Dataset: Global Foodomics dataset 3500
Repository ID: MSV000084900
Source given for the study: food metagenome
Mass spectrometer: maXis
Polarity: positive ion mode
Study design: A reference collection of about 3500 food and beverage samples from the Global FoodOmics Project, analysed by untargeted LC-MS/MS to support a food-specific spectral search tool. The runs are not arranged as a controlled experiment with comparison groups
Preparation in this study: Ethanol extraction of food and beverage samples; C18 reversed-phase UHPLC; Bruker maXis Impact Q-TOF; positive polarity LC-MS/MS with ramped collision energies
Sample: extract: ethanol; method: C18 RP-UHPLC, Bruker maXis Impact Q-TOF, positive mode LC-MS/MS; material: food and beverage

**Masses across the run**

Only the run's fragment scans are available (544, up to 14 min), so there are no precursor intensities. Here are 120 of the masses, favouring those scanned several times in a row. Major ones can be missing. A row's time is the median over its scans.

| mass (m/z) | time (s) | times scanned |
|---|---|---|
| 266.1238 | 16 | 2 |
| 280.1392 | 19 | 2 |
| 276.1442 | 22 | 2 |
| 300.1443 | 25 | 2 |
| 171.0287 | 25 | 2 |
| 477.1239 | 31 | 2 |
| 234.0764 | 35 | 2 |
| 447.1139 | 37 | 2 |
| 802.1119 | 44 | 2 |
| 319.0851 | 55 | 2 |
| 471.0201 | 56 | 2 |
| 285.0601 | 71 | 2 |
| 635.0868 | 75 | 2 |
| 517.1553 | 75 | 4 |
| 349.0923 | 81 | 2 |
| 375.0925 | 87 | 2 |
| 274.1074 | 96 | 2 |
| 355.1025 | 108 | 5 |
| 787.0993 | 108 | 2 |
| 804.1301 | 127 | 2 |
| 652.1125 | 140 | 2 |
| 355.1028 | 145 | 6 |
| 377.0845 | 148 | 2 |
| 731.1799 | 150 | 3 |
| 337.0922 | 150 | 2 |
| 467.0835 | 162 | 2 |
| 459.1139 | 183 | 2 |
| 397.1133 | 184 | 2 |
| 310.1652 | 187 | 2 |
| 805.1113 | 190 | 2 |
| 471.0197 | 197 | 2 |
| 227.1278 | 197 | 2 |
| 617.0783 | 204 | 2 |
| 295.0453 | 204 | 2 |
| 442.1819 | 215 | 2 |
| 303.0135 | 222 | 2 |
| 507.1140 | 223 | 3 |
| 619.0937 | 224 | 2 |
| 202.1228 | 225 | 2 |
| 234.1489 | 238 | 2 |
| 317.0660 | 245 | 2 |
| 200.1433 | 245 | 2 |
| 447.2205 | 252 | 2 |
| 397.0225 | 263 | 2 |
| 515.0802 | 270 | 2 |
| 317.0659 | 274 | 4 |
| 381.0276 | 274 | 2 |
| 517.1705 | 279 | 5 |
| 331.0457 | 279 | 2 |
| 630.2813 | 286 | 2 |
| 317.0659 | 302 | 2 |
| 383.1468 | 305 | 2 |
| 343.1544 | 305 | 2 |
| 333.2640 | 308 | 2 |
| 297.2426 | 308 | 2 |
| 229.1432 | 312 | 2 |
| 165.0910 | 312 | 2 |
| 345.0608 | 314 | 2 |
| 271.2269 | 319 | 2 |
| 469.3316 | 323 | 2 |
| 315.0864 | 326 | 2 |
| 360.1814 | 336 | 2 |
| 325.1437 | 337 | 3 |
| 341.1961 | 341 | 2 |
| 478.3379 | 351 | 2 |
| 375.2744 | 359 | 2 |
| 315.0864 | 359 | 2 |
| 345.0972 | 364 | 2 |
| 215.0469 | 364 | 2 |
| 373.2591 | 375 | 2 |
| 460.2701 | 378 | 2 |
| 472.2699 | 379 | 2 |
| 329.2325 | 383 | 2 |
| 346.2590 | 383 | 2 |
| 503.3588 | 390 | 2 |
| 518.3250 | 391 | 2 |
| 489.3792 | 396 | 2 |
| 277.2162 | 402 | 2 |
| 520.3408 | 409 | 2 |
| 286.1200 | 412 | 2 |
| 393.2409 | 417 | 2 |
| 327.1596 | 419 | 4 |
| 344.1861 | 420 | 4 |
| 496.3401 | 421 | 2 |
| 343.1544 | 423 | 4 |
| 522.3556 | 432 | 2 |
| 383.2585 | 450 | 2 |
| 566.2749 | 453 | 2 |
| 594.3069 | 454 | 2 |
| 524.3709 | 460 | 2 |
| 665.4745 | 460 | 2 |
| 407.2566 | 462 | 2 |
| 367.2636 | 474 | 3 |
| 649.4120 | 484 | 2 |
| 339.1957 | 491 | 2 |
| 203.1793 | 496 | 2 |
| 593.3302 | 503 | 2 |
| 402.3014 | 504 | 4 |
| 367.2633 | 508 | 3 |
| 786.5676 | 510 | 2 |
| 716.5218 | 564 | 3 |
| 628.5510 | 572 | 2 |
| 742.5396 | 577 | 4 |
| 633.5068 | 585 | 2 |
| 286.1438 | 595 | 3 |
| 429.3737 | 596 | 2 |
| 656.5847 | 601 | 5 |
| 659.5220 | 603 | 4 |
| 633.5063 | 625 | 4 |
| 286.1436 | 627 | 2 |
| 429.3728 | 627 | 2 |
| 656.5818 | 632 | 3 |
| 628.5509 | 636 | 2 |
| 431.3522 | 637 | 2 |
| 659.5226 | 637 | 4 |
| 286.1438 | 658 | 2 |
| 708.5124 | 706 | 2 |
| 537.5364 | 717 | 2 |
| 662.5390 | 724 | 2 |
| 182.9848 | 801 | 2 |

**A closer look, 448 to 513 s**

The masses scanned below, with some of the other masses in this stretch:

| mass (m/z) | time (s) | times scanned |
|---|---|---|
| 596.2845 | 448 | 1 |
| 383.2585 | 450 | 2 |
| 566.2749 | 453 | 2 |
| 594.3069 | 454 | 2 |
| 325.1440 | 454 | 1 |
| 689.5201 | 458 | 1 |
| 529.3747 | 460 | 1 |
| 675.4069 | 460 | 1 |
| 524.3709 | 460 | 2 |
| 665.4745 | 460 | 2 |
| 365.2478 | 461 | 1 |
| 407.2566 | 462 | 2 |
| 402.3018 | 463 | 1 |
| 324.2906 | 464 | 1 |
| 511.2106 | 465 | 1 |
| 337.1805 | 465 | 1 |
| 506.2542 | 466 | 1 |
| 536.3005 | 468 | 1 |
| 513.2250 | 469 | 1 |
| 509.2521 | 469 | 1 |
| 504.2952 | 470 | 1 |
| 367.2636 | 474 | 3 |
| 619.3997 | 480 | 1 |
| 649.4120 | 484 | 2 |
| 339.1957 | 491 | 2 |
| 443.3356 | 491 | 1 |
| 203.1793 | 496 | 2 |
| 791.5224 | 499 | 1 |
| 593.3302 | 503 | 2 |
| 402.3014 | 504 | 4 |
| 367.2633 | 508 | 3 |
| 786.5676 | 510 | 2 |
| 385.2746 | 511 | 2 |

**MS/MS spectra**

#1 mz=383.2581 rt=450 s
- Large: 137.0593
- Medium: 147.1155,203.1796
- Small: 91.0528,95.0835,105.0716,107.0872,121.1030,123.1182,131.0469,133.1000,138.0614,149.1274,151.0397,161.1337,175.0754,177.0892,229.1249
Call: The ion is C25H35O3+.
Peak assignments:
  m/z 203.1796 C15H23+
  m/z 175.0754 C11H11O2+
  m/z 151.0397 C8H7O3+
  m/z 137.0593 C8H9O2+

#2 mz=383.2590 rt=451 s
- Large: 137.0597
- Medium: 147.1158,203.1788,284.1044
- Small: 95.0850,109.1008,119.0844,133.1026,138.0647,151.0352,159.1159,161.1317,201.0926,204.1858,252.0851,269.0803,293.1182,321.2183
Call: Tentative composition C25H35O3+.
Peak assignments:
  m/z 203.1788 C15H23+
  m/z 161.1317 C12H17+
  m/z 159.1159 C12H15+
  m/z 147.1158 C11H15+
  m/z 137.0597 C8H9O2+
  m/z 109.1008 C8H13+
  m/z 95.0850 C7H11+

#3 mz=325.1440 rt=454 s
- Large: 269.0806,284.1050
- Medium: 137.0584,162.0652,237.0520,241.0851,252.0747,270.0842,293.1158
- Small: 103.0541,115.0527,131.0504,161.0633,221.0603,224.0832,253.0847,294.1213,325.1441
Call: The ion is C20H21O4+.
Peak assignments:
  m/z 325.1441 C20H21O4+ (precursor)
  m/z 293.1158 C19H17O3+
  m/z 284.1050 C17H16O4+•
  m/z 269.0806 C16H13O4+
  m/z 241.0851 C15H13O3+
  m/z 221.0603 C15H9O2+
  m/z 103.0541 C8H7+

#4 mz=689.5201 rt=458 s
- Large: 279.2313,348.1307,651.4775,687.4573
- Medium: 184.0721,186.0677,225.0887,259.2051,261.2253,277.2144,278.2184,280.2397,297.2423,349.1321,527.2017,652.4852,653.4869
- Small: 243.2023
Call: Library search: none. No formula scored well.

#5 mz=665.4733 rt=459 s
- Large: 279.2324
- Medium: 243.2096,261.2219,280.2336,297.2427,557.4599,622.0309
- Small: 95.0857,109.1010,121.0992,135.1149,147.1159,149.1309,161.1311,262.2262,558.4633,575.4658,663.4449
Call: Tentatively the lipid PA O-32:1;O2 (C35H69O9P, [M+H]+).
Peak assignments:
  m/z 297.2427 C18H33O3+
  m/z 279.2324 C18H31O2+
  m/z 261.2219 C18H29O+
  m/z 243.2096 C18H27+
  m/z 147.1159 C11H15+
  m/z 109.1010 C8H13+
  m/z 95.0857 C7H11+

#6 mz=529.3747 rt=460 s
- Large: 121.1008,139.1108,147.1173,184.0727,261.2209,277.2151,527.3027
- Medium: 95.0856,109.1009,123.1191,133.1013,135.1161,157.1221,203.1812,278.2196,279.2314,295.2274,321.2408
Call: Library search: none. No formula scored well. Fragments with one fitting formula: 157.1221 C9H17O2+, 147.1173 C11H15+, 135.1161 C10H15+, 133.1013 C10H13+, 121.1008 C9H13+, 109.1009 C8H13+, 95.0856 C7H11+.

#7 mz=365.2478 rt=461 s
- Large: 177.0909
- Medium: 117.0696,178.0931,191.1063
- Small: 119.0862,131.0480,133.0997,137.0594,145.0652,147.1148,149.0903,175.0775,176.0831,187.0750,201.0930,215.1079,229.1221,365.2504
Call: Tentative composition C25H33O2+.
Peak assignments:
  m/z 365.2504 C25H33O2+ (precursor)
  m/z 229.1221 C15H17O2+
  m/z 191.1063 C12H15O2+
  m/z 187.0750 C12H11O2+
  m/z 177.0909 C11H13O2+
  m/z 145.0652 C10H9O+
  m/z 137.0594 C8H9O2+
  m/z 119.0862 C9H11+
  m/z 117.0696 C9H9+

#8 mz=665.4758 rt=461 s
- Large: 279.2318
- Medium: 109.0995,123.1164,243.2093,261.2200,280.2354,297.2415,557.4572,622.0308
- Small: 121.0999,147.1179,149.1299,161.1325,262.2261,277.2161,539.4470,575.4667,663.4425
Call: Tentatively the lipid PA O-32:1;O2 (C35H69O9P, [M+H]+).
Peak assignments:
  m/z 297.2415 C18H33O3+
  m/z 279.2318 C18H31O2+
  m/z 277.2161 C18H29O2+
  m/z 261.2200 C18H29O+
  m/z 161.1325 C12H17+
  m/z 123.1164 C9H15+

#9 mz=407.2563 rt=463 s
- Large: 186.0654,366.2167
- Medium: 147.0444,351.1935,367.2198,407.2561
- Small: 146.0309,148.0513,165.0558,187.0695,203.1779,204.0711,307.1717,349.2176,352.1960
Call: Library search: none. Ranked ion formulas (unconfirmed): C20H40O6P+, score 0.31. Precursor loses C4H8 to 351.1935.

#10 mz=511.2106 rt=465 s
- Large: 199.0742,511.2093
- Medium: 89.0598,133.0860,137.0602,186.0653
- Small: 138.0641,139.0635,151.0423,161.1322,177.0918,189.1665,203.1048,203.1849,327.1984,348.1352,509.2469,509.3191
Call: Likely formula C30H32O6 ([M+Na]+, ion C30H32NaO6+). Another ion of the same compound would help confirm this.
Peak assignments:
  m/z 511.2093 C30H32NaO6+ (precursor)
  m/z 348.1352 C22H20O4+•
  m/z 203.1048 C11H16NaO2+
  m/z 186.0653 C10H11NaO2+•
  m/z 177.0918 C11H13O2+
  m/z 161.1322 C12H17+
  m/z 137.0602 C8H9O2+

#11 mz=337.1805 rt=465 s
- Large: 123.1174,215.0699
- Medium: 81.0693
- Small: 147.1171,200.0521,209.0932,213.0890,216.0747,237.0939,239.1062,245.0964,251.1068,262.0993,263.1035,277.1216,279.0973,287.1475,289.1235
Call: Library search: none. Ranked ion formulas (unconfirmed): C22H25O3+, score 0.96. Under C22H25O3+: peaks explained: 277.1216 C19H17O2+, 251.1068 C17H15O2+, 239.1062 C16H15O2+, 215.0699 C13H11O3+, 147.1171 C11H15+, 123.1174 C9H15+, 81.0693 C6H9+.

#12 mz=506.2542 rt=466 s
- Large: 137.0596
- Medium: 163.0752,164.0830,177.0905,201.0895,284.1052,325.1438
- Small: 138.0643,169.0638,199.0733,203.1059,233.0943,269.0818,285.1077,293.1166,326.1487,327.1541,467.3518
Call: Comes out with scan 10, and together they fit one molecule, C30H32O6, as [M+Na]+ there and [M+NH4]+ here. So this ion is probably C30H36NO6+.
Possible structures for C30H32O6 [M+NH4]+ (probability):
  0.14 C=CCc1ccc(OCC2c3cc(CC=C)cc(OC)c3OC2c2ccc(O)c(OC)c2)c(OC)c1
  0.86 none of these
Peak assignments:
  m/z 325.1438 C20H21O4+
  m/z 293.1166 C19H17O3+
  m/z 284.1052 C17H16O4+•
  m/z 269.0818 C16H13O4+
  m/z 203.1059 C13H15O2+
  m/z 177.0905 C11H13O2+
  m/z 169.0638 C12H9O+
  m/z 164.0830 C10H12O2+•
  m/z 163.0752 C10H11O2+
  m/z 137.0596 C8H9O2+

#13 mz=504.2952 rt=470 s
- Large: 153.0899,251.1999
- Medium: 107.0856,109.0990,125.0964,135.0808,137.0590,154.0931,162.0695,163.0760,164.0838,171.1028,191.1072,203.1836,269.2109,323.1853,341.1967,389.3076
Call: Tentative composition C28H42NO7+.
Peak assignments:
  m/z 341.1967 C18H29O6+
  m/z 323.1853 C18H27O5+
  m/z 269.2109 C16H29O3+
  m/z 251.1999 C16H27O2+
  m/z 191.1072 C12H15O2+
  m/z 164.0838 C10H12O2+•
  m/z 163.0760 C10H11O2+
  m/z 153.0899 C9H13O2+
  m/z 137.0590 C8H9O2+
  m/z 135.0808 C9H11O+
  m/z 125.0964 C8H13O+
  m/z 107.0856 C8H11+

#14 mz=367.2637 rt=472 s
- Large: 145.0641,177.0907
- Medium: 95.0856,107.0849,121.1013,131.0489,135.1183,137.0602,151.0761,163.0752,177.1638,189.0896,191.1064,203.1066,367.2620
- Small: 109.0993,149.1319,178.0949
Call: Tentative composition C25H35O2+. This scan alone may not settle the call.
Peak assignments:
  m/z 367.2620 C25H35O2+ (precursor)
  m/z 203.1066 C13H15O2+
  m/z 191.1064 C12H15O2+
  m/z 177.1638 C13H21+
  m/z 177.0907 C11H13O2+
  m/z 163.0752 C10H11O2+
  m/z 151.0761 C9H11O2+
  m/z 149.1319 C11H17+
  m/z 145.0641 C10H9O+
  m/z 137.0602 C8H9O2+
  m/z 131.0489 C9H7O+
  m/z 121.1013 C9H13+
  m/z 107.0849 C8H11+
  m/z 95.0856 C7H11+

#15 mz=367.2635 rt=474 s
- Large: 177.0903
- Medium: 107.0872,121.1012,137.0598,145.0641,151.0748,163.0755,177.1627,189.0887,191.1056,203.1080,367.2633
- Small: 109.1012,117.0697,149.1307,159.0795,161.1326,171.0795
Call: Tentative composition C25H35O2+. This scan alone may not settle the call.
Peak assignments:
  m/z 367.2633 C25H35O2+ (precursor)
  m/z 191.1056 C12H15O2+
  m/z 177.1627 C13H21+
  m/z 177.0903 C11H13O2+
  m/z 171.0795 C12H11O+
  m/z 163.0755 C10H11O2+
  m/z 161.1326 C12H17+
  m/z 159.0795 C11H11O+
  m/z 151.0748 C9H11O2+
  m/z 145.0641 C10H9O+
  m/z 137.0598 C8H9O2+
  m/z 121.1012 C9H13+
  m/z 117.0697 C9H9+
  m/z 109.1012 C8H13+

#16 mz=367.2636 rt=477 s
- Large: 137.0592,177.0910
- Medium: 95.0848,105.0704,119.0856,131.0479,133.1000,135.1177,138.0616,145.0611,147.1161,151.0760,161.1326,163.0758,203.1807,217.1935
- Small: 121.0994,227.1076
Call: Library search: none. Ranked ion formulas (unconfirmed): C25H35O2+, score 0.78. Under C25H35O2+: fragments: 177.0910 C11H13O2+, 163.0758 C10H11O2+, 161.1326 C12H17+, 151.0760 C9H11O2+, 147.1161 C11H15+, 137.0592 C8H9O2+, 135.1177 C10H15+, 119.0856 C9H11+, 105.0704 C8H9+, 95.0848 C7H11+.

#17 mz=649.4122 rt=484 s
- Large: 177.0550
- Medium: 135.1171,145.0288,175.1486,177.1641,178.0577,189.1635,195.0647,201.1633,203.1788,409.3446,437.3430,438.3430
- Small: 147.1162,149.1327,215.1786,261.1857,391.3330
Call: [M+H]+ of C40H56O7; a weak lead is Eucalyptolic acid, COc1cc(C=CC(=O)OC2C(O)CC3(C)C(CCC4(C)C3CC=C3C5CC(C)(C)CCC5(C(=O)O)CCC34C)C2(C)C)ccc1O or something close to it.
Peak assignments:
  m/z 437.3430 C30H45O2+
  m/z 409.3446 C29H45O+
  m/z 261.1857 C17H25O2+
  m/z 215.1786 C16H23+
  m/z 203.1788 C15H23+
  m/z 201.1633 C15H21+
  m/z 195.0647 C10H11O4+
  m/z 189.1635 C14H21+
  m/z 177.1641 C13H21+
  m/z 177.0550 C10H9O3+
  m/z 175.1486 C13H19+
  m/z 149.1327 C11H17+
  m/z 147.1162 C11H15+
  m/z 145.0288 C9H5O2+
  m/z 135.1171 C10H15+

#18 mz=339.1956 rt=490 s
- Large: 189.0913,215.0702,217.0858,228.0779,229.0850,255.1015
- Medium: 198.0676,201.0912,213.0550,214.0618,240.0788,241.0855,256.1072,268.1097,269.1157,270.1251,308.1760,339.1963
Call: Tentative composition C22H27O3+.
Peak assignments:
  m/z 339.1963 C22H27O3+ (precursor)
  m/z 308.1760 C21H24O2+•
  m/z 270.1251 C17H18O3+•
  m/z 268.1097 C17H16O3+•
  m/z 255.1015 C16H15O3+
  m/z 241.0855 C15H13O3+
  m/z 240.0788 C15H12O3+•
  m/z 229.0850 C14H13O3+
  m/z 228.0779 C14H12O3+•
  m/z 217.0858 C13H13O3+
  m/z 215.0702 C13H11O3+
  m/z 214.0618 C13H10O3+•
  m/z 213.0550 C13H9O3+
  m/z 201.0912 C13H13O2+
  m/z 198.0676 C13H10O2+•
  m/z 189.0913 C12H13O2+

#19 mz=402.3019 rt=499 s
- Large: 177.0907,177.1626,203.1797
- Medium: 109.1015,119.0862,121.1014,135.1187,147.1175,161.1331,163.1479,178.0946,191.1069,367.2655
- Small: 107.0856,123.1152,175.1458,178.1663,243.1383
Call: Tentative composition C25H40NO3+. This scan alone may not settle the call.
Peak assignments:
  m/z 243.1383 C16H19O2+
  m/z 203.1797 C15H23+
  m/z 191.1069 C12H15O2+
  m/z 177.0907 C11H13O2+
  m/z 163.1479 C12H19+
  m/z 161.1331 C12H17+
  m/z 147.1175 C11H15+
  m/z 121.1014 C9H13+
  m/z 119.0862 C9H11+
  m/z 109.1015 C8H13+
  m/z 107.0856 C8H11+

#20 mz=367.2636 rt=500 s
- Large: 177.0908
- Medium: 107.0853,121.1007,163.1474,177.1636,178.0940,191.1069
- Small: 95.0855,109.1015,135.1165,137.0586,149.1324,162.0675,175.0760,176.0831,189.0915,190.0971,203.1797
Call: Tentative composition C25H35O2+. This scan alone may not settle the call.
Peak assignments:
  m/z 203.1797 C15H23+
  m/z 191.1069 C12H15O2+
  m/z 189.0915 C12H13O2+
  m/z 177.1636 C13H21+
  m/z 177.0908 C11H13O2+
  m/z 175.0760 C11H11O2+
  m/z 163.1474 C12H19+
  m/z 149.1324 C11H17+
  m/z 137.0586 C8H9O2+
  m/z 135.1165 C10H15+
  m/z 121.1007 C9H13+
  m/z 109.1015 C8H13+
  m/z 107.0853 C8H11+
  m/z 95.0855 C7H11+

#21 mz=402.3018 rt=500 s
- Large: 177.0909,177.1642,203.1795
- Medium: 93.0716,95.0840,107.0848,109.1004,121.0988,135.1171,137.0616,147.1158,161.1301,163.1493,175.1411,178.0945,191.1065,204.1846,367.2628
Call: Tentative composition C25H40NO3+. This scan alone may not settle the call.
Peak assignments:
  m/z 367.2628 C25H35O2+
  m/z 203.1795 C15H23+
  m/z 191.1065 C12H15O2+
  m/z 177.1642 C13H21+
  m/z 177.0909 C11H13O2+
  m/z 147.1158 C11H15+
  m/z 135.1171 C10H15+
  m/z 109.1004 C8H13+
  m/z 107.0848 C8H11+

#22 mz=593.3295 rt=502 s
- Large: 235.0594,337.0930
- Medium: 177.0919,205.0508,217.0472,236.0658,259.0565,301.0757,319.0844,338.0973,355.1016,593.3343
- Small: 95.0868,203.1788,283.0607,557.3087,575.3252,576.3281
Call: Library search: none. No formula scored well.

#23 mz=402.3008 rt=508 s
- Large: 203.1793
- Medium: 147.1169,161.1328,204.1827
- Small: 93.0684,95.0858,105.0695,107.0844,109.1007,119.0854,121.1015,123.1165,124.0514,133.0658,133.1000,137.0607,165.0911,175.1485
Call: Likely formula C25H36O3 ([M+NH4]+, ion C25H40NO3+).
Peak assignments:
  m/z 203.1793 C15H23+
  m/z 175.1485 C13H19+
  m/z 165.0911 C10H13O2+
  m/z 161.1328 C12H17+
  m/z 147.1169 C11H15+
  m/z 121.1015 C9H13+
  m/z 119.0854 C9H11+
  m/z 109.1007 C8H13+
  m/z 105.0695 C8H9+
  m/z 95.0858 C7H11+

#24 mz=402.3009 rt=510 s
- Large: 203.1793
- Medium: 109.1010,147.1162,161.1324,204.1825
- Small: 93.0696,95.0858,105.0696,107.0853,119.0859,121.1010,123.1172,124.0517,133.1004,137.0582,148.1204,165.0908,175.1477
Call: Likely formula C25H36O3 ([M+NH4]+, ion C25H40NO3+).
Peak assignments:
  m/z 203.1793 C15H23+
  m/z 175.1477 C13H19+
  m/z 165.0908 C10H13O2+
  m/z 161.1324 C12H17+
  m/z 147.1162 C11H15+
  m/z 133.1004 C10H13+
  m/z 123.1172 C9H15+
  m/z 121.1010 C9H13+
  m/z 119.0859 C9H11+
  m/z 109.1010 C8H13+
  m/z 107.0853 C8H11+
  m/z 105.0696 C8H9+
  m/z 95.0858 C7H11+

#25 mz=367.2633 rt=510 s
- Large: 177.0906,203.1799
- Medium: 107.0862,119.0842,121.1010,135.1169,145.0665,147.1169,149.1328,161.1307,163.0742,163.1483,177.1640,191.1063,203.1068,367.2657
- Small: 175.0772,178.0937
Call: Comes out with scan 23, and the two masses fit one molecule, C25H36O3, as [M+NH4]+ there and [M+H-H2O]+ here. That would make the ion C25H35O2+.
Peak assignments:
  m/z 367.2657 C25H35O2+ (precursor)
  m/z 203.1799 C15H23+
  m/z 203.1068 C13H15O2+
  m/z 191.1063 C12H15O2+
  m/z 177.1640 C13H21+
  m/z 177.0906 C11H13O2+
  m/z 163.1483 C12H19+
  m/z 149.1328 C11H17+
  m/z 147.1169 C11H15+
  m/z 135.1169 C10H15+
  m/z 121.1010 C9H13+
  m/z 107.0862 C8H11+

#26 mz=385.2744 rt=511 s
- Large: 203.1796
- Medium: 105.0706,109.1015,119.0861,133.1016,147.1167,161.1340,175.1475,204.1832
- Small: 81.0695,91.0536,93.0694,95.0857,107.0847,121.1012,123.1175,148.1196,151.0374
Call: Tentative composition C25H37O3+. Another ion of the same compound would help confirm this.
Peak assignments:
  m/z 203.1796 C15H23+
  m/z 175.1475 C13H19+
  m/z 147.1167 C11H15+
  m/z 133.1016 C10H13+
  m/z 123.1175 C9H15+
  m/z 121.1012 C9H13+
  m/z 119.0861 C9H11+
  m/z 109.1015 C8H13+
  m/z 107.0847 C8H11+
  m/z 105.0706 C8H9+
  m/z 95.0857 C7H11+
  m/z 93.0694 C7H9+

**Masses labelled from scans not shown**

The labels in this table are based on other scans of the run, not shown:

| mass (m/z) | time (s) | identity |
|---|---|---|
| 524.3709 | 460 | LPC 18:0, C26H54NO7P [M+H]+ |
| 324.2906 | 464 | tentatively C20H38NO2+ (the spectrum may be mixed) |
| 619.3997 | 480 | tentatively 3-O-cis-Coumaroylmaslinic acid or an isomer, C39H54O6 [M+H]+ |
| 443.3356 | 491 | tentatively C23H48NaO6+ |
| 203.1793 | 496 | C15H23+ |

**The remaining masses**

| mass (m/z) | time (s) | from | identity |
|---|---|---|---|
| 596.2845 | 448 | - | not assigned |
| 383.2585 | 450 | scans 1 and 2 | C25H35O3+ |
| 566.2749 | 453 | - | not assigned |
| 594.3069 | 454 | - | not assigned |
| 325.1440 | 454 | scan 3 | C20H21O4+ |
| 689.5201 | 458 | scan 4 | not assigned |
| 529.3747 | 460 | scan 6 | not assigned |
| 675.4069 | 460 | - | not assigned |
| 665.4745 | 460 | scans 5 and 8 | tentatively PA O-32:1;O2, C35H69O9P [M+H]+ |
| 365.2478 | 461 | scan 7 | tentatively C25H33O2+ |
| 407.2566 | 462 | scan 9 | not assigned |
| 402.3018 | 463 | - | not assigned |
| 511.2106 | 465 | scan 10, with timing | probably [M+Na]+ of the molecule that gives 506.2542 (C30H32O6) |
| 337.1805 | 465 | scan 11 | not assigned |
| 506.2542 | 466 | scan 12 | probably C30H32O6 [M+NH4]+ |
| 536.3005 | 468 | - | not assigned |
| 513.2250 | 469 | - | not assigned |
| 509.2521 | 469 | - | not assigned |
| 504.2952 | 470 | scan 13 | tentatively C28H42NO7+ |
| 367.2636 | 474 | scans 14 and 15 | tentatively C25H35O2+ |
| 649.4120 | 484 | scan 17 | tentatively Eucalyptolic acid or an isomer, C40H56O7 [M+H]+ |
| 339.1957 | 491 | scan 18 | tentatively C22H27O3+ |
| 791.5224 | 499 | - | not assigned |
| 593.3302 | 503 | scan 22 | not assigned |
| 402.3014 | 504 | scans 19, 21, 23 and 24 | probably C25H36O3 [M+NH4]+ |
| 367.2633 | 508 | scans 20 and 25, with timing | probably [M+H-H2O]+ of the molecule that gives 402.3014 (C25H36O3) |
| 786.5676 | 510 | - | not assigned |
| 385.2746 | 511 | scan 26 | tentatively C25H37O3+ |

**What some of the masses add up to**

- At 466 s, 2 masses probably come from one molecule, C30H32O6: 506.2542 [M+NH4]+ and 511.2106 [M+Na]+.
- At 504 s, 2 masses probably come from one molecule, C25H36O3: 402.3014 [M+NH4]+ and 367.2633 [M+H-H2O]+.